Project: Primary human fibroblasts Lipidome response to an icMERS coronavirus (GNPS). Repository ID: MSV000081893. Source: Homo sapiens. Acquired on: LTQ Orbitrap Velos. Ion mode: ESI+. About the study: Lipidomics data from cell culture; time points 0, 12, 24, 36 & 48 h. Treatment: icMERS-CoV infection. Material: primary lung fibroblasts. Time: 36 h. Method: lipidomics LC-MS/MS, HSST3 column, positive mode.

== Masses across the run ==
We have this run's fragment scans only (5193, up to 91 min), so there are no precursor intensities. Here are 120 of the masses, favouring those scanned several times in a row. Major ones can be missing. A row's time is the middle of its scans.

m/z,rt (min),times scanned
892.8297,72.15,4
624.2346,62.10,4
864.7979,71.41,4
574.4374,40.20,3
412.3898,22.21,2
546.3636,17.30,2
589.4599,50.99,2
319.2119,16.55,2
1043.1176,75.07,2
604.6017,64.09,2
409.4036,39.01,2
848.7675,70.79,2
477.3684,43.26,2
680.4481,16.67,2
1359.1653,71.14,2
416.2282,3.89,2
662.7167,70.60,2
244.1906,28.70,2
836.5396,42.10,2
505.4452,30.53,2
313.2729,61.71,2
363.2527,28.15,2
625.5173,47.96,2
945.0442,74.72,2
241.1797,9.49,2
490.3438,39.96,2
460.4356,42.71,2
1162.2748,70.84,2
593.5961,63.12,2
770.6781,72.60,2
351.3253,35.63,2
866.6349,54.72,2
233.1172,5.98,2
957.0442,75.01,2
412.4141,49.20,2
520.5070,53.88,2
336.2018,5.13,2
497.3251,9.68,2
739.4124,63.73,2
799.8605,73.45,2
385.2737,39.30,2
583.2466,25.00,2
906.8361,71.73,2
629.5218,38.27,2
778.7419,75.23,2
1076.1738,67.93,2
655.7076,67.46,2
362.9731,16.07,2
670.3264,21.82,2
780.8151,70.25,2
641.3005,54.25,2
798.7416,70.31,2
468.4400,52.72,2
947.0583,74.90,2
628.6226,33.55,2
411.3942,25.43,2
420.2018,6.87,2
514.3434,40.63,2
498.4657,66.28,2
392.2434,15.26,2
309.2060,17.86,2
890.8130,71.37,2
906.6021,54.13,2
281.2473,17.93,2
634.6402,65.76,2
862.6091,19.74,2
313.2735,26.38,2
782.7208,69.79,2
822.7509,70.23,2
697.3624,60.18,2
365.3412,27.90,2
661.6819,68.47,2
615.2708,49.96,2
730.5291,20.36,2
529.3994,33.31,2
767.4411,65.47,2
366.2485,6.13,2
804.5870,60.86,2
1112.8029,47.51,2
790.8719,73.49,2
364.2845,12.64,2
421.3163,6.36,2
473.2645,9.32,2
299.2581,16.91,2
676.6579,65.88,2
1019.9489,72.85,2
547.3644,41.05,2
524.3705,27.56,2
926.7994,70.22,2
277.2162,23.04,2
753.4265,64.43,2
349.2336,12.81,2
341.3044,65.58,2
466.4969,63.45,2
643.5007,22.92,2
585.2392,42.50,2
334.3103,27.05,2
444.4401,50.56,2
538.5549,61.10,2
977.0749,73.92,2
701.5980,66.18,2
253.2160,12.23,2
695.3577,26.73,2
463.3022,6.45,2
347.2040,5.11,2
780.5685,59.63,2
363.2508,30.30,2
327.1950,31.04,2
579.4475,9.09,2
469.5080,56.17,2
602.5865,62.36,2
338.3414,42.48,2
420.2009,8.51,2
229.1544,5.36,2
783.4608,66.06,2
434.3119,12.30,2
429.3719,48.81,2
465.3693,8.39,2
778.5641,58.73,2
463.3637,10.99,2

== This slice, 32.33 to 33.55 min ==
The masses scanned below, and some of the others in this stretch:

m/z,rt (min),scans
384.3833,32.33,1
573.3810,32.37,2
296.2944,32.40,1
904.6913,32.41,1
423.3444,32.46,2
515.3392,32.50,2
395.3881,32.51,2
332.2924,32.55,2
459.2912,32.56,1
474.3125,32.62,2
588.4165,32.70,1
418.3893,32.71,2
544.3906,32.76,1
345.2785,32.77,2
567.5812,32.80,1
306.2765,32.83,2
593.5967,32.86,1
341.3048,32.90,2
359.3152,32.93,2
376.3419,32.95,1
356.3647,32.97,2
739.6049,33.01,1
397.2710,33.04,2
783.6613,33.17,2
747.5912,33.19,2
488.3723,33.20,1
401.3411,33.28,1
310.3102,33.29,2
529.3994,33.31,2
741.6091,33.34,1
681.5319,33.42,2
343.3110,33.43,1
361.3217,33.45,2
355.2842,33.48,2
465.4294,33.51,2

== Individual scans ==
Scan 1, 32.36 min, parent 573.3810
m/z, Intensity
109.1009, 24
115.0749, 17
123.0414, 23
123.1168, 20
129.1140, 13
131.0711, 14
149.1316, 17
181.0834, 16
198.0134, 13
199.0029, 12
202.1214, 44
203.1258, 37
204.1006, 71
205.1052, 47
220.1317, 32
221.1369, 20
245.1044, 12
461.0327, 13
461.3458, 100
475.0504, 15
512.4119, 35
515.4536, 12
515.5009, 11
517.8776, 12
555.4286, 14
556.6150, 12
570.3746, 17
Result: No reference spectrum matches. Formula: undetermined. Small ions: 123.1168 C9H15+, 109.1009 C8H13+.

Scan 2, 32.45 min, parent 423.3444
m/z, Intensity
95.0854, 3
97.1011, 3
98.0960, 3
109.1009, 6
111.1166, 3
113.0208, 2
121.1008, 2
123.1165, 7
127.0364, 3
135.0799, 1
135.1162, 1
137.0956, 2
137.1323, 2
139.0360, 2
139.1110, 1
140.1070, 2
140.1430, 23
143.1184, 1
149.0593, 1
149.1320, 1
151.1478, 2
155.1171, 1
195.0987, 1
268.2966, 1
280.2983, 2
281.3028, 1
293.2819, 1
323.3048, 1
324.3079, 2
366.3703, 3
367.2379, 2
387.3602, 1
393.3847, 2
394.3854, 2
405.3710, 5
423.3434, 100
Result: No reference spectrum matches. Formula: undetermined. Small ions: 151.1478 C11H19+, 140.1430 C9H18N+, 137.1323 C10H17+, 135.1162 C10H15+, 123.1165 C9H15+, 121.1008 C9H13+, 111.1166 C8H15+, 109.1009 C8H13+, 98.0960 C6H12N+, 97.1011 C7H13+, 95.0854 C7H11+.

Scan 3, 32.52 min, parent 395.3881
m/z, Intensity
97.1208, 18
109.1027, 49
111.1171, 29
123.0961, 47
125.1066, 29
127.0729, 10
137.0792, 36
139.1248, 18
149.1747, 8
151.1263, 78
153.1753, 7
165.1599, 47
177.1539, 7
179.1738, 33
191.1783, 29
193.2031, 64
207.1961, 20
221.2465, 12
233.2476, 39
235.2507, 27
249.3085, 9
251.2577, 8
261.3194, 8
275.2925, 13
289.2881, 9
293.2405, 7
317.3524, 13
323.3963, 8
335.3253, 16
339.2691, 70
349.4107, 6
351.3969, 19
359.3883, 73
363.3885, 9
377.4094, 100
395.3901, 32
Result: Ion formula C26H51O2+; adduct and structure open. This scan alone may not settle the call. Some main peaks are unassigned, so the spectrum may be mixed.

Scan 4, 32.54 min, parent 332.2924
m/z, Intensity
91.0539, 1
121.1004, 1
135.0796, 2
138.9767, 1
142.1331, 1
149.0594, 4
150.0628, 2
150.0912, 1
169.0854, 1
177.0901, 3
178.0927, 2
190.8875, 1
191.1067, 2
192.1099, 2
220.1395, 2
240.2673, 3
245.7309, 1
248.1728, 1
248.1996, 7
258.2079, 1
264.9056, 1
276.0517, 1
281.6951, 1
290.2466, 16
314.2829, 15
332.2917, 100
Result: Best ion formula, uncertain: C20H39NNaO+. Another ion of the same compound would help confirm this. Confidence 0.70.
Assigned peaks:
- 332.2917 = C20H39NNaO+ (precursor)
- 314.2829 = C20H37NNa+ (loss of H2O)
- 290.2466 = C17H33NNaO+ (loss of C3H6)
- 248.1996 = C14H27NNaO+ (loss of C6H12)
- 240.2673 = C16H34N+ (loss of C4H5NaO)
- 121.1004 = C9H13+
- 91.0539 = C7H7+

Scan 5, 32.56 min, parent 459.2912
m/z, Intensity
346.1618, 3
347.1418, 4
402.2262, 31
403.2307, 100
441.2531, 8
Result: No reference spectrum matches. Formula candidates: C24H43O8+ 0.12. Precursor loses C4H8 to 403.2307.

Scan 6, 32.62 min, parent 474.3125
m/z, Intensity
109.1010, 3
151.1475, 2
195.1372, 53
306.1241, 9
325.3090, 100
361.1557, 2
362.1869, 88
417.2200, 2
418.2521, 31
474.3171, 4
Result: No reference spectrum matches. Formula candidates: C28H45NO3P+ 0.13. Precursor loses C4H8 to 418.2521.

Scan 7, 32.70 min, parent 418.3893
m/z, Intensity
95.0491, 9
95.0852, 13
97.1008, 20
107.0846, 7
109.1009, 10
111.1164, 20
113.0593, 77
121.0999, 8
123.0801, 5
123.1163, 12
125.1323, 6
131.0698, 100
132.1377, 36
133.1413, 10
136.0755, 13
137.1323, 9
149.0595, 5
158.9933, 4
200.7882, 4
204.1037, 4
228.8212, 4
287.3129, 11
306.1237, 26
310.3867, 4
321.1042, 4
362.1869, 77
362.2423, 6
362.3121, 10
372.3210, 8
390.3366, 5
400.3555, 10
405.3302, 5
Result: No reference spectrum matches. Formula: undetermined. Small ions: 137.1323 C10H17+, 132.1377 C7H18NO+, 125.1323 C9H17+, 123.1163 C9H15+, 111.1164 C8H15+, 109.1009 C8H13+, 97.1008 C7H13+, 95.0852 C7H11+.

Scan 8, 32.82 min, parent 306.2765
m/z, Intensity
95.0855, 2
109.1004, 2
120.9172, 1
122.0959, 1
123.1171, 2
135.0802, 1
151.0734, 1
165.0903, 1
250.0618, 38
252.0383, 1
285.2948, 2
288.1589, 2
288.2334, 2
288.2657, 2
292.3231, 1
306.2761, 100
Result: Best ion formula, uncertain: C18H37NNaO+. Another ion of the same compound would help confirm this.

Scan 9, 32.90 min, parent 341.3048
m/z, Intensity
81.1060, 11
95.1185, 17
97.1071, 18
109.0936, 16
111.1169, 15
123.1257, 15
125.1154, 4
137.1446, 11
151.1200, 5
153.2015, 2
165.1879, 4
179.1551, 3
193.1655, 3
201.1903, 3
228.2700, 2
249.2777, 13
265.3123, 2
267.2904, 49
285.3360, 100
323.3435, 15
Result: Ion formula C21H41O3+; adduct and structure open. This scan alone may not settle the call.

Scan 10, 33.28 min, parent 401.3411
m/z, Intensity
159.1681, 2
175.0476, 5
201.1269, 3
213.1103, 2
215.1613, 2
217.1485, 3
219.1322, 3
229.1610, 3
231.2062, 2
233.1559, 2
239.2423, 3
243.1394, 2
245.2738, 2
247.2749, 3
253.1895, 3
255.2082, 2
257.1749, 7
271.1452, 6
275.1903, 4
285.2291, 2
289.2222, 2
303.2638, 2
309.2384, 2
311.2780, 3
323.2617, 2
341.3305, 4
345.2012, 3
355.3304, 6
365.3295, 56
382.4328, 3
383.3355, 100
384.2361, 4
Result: Ion formula C27H45O2+; adduct and structure open. This scan alone may not settle the call.

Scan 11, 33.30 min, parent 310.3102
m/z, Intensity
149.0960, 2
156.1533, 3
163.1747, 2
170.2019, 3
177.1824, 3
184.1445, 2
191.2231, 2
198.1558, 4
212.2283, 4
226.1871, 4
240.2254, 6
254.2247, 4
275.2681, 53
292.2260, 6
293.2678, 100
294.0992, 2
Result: Best ion formula, uncertain: C20H40NO+. Some main peaks are unassigned, so the spectrum may be mixed.

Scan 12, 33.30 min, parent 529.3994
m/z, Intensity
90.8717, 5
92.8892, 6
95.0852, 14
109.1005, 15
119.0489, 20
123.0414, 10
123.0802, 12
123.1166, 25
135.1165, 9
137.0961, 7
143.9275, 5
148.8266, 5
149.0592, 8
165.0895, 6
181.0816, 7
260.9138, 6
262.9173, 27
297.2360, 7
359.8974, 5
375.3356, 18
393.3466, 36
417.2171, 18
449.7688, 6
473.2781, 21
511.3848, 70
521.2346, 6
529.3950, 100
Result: Best ion formula, uncertain: C32H53N2O4+. Confidence 0.62.
Assigned peaks:
- 529.3950 = C32H53N2O4+ (precursor)
- 511.3848 = C32H51N2O3+ (loss of H2O)
- 393.3466 = C24H45N2O2+
- 375.3356 = C24H43N2O+
- 165.0895 = C10H13O2+
- 149.0592 = C9H9O2+
- 137.0961 = C9H13O+
- 135.1165 = C10H15+
- 123.1166 = C9H15+
- 123.0802 = C8H11O+
- 119.0489 = C8H7O+
- 109.1005 = C8H13+
- 95.0852 = C7H11+

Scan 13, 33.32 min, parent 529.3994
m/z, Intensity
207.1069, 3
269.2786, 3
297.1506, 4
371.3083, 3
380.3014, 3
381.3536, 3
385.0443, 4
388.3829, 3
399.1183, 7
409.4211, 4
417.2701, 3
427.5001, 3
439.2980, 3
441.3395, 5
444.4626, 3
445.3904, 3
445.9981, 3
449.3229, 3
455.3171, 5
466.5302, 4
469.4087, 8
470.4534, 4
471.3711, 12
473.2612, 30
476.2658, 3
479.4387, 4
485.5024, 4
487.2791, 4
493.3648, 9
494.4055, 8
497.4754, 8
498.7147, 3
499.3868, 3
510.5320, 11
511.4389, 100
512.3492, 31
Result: Best ion formula, uncertain: C32H53N2O4+. This scan alone may not settle the call.

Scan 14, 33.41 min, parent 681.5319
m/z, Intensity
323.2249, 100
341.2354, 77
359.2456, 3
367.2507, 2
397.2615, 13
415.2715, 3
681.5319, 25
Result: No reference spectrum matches. Formula candidates: C37H79O6P2+ 0.48; C39H74N2O5P+ 0.22.

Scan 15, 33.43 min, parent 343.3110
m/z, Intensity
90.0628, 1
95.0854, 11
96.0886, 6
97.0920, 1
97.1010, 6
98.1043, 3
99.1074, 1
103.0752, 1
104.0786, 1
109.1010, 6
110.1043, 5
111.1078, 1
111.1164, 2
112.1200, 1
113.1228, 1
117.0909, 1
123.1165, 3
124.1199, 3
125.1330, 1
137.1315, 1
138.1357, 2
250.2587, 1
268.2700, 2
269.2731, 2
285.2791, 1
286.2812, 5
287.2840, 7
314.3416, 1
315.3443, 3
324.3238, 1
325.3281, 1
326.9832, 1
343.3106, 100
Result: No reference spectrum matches. Formula: undetermined. Small ions: 123.1165 C9H15+, 111.1164 C8H15+, 109.1010 C8H13+, 97.1010 C7H13+, 95.0854 C7H11+.

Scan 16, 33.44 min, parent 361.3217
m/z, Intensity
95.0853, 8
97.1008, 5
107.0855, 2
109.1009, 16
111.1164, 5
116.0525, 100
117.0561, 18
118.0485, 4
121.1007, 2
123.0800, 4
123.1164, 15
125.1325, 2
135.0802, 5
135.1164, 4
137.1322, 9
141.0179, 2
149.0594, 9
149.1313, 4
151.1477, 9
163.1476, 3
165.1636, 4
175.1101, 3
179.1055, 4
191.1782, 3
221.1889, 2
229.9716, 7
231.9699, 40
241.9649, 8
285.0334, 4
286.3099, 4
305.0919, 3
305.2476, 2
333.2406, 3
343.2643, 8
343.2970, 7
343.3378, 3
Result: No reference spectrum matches. Formula: undetermined. Small ions: 151.1477 C11H19+, 137.1322 C10H17+, 123.1164 C9H15+, 111.1164 C8H15+, 109.1009 C8H13+, 95.0853 C7H11+.

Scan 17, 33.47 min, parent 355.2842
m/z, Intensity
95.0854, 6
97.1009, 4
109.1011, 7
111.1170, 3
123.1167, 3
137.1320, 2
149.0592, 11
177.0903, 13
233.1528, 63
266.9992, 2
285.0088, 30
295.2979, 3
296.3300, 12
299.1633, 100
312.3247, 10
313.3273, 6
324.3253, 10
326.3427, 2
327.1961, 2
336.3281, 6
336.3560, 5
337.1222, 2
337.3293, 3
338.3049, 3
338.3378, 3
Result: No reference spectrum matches. Formula: undetermined. Small ions: 109.1011 C8H13+, 95.0854 C7H11+.

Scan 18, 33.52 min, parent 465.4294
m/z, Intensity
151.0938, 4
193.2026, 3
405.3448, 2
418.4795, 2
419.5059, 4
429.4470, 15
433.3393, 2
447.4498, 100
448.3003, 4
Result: Ion formula C30H57O3+; adduct and structure open. This scan alone may not settle the call. Some main peaks are unassigned, so the spectrum may be mixed.

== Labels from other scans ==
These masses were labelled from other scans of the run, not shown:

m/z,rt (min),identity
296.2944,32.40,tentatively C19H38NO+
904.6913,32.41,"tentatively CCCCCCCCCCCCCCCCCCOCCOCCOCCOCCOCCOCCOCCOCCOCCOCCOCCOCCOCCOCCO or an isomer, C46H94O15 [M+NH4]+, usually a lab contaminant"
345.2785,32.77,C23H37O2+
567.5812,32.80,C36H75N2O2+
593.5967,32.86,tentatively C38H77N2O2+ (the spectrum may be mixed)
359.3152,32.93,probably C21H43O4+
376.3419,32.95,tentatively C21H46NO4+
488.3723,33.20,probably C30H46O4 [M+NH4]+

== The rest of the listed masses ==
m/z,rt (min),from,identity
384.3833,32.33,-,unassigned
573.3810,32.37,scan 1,unassigned
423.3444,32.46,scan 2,unassigned
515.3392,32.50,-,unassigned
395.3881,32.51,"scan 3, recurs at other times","probably C26H51O2+ (the spectrum may be mixed) (perhaps background, or a peak's tail)"
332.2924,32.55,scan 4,tentatively C20H39NNaO+
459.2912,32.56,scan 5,unassigned
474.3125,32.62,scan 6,unassigned
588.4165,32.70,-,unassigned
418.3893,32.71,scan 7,unassigned
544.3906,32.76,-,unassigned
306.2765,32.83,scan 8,tentatively C18H37NNaO+
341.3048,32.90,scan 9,probably C21H41O3+
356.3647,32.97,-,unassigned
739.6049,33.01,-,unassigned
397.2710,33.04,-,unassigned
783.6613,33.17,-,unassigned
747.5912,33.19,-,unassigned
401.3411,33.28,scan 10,probably C27H45O2+
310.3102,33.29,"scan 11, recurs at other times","tentatively C20H40NO+ (the spectrum may be mixed) (perhaps background, or a peak's tail)"
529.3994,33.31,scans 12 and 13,tentatively C32H53N2O4+
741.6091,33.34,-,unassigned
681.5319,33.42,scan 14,unassigned
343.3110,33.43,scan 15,unassigned
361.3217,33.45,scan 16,unassigned
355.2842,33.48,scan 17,unassigned
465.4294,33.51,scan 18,probably C30H57O3+ (the spectrum may be mixed)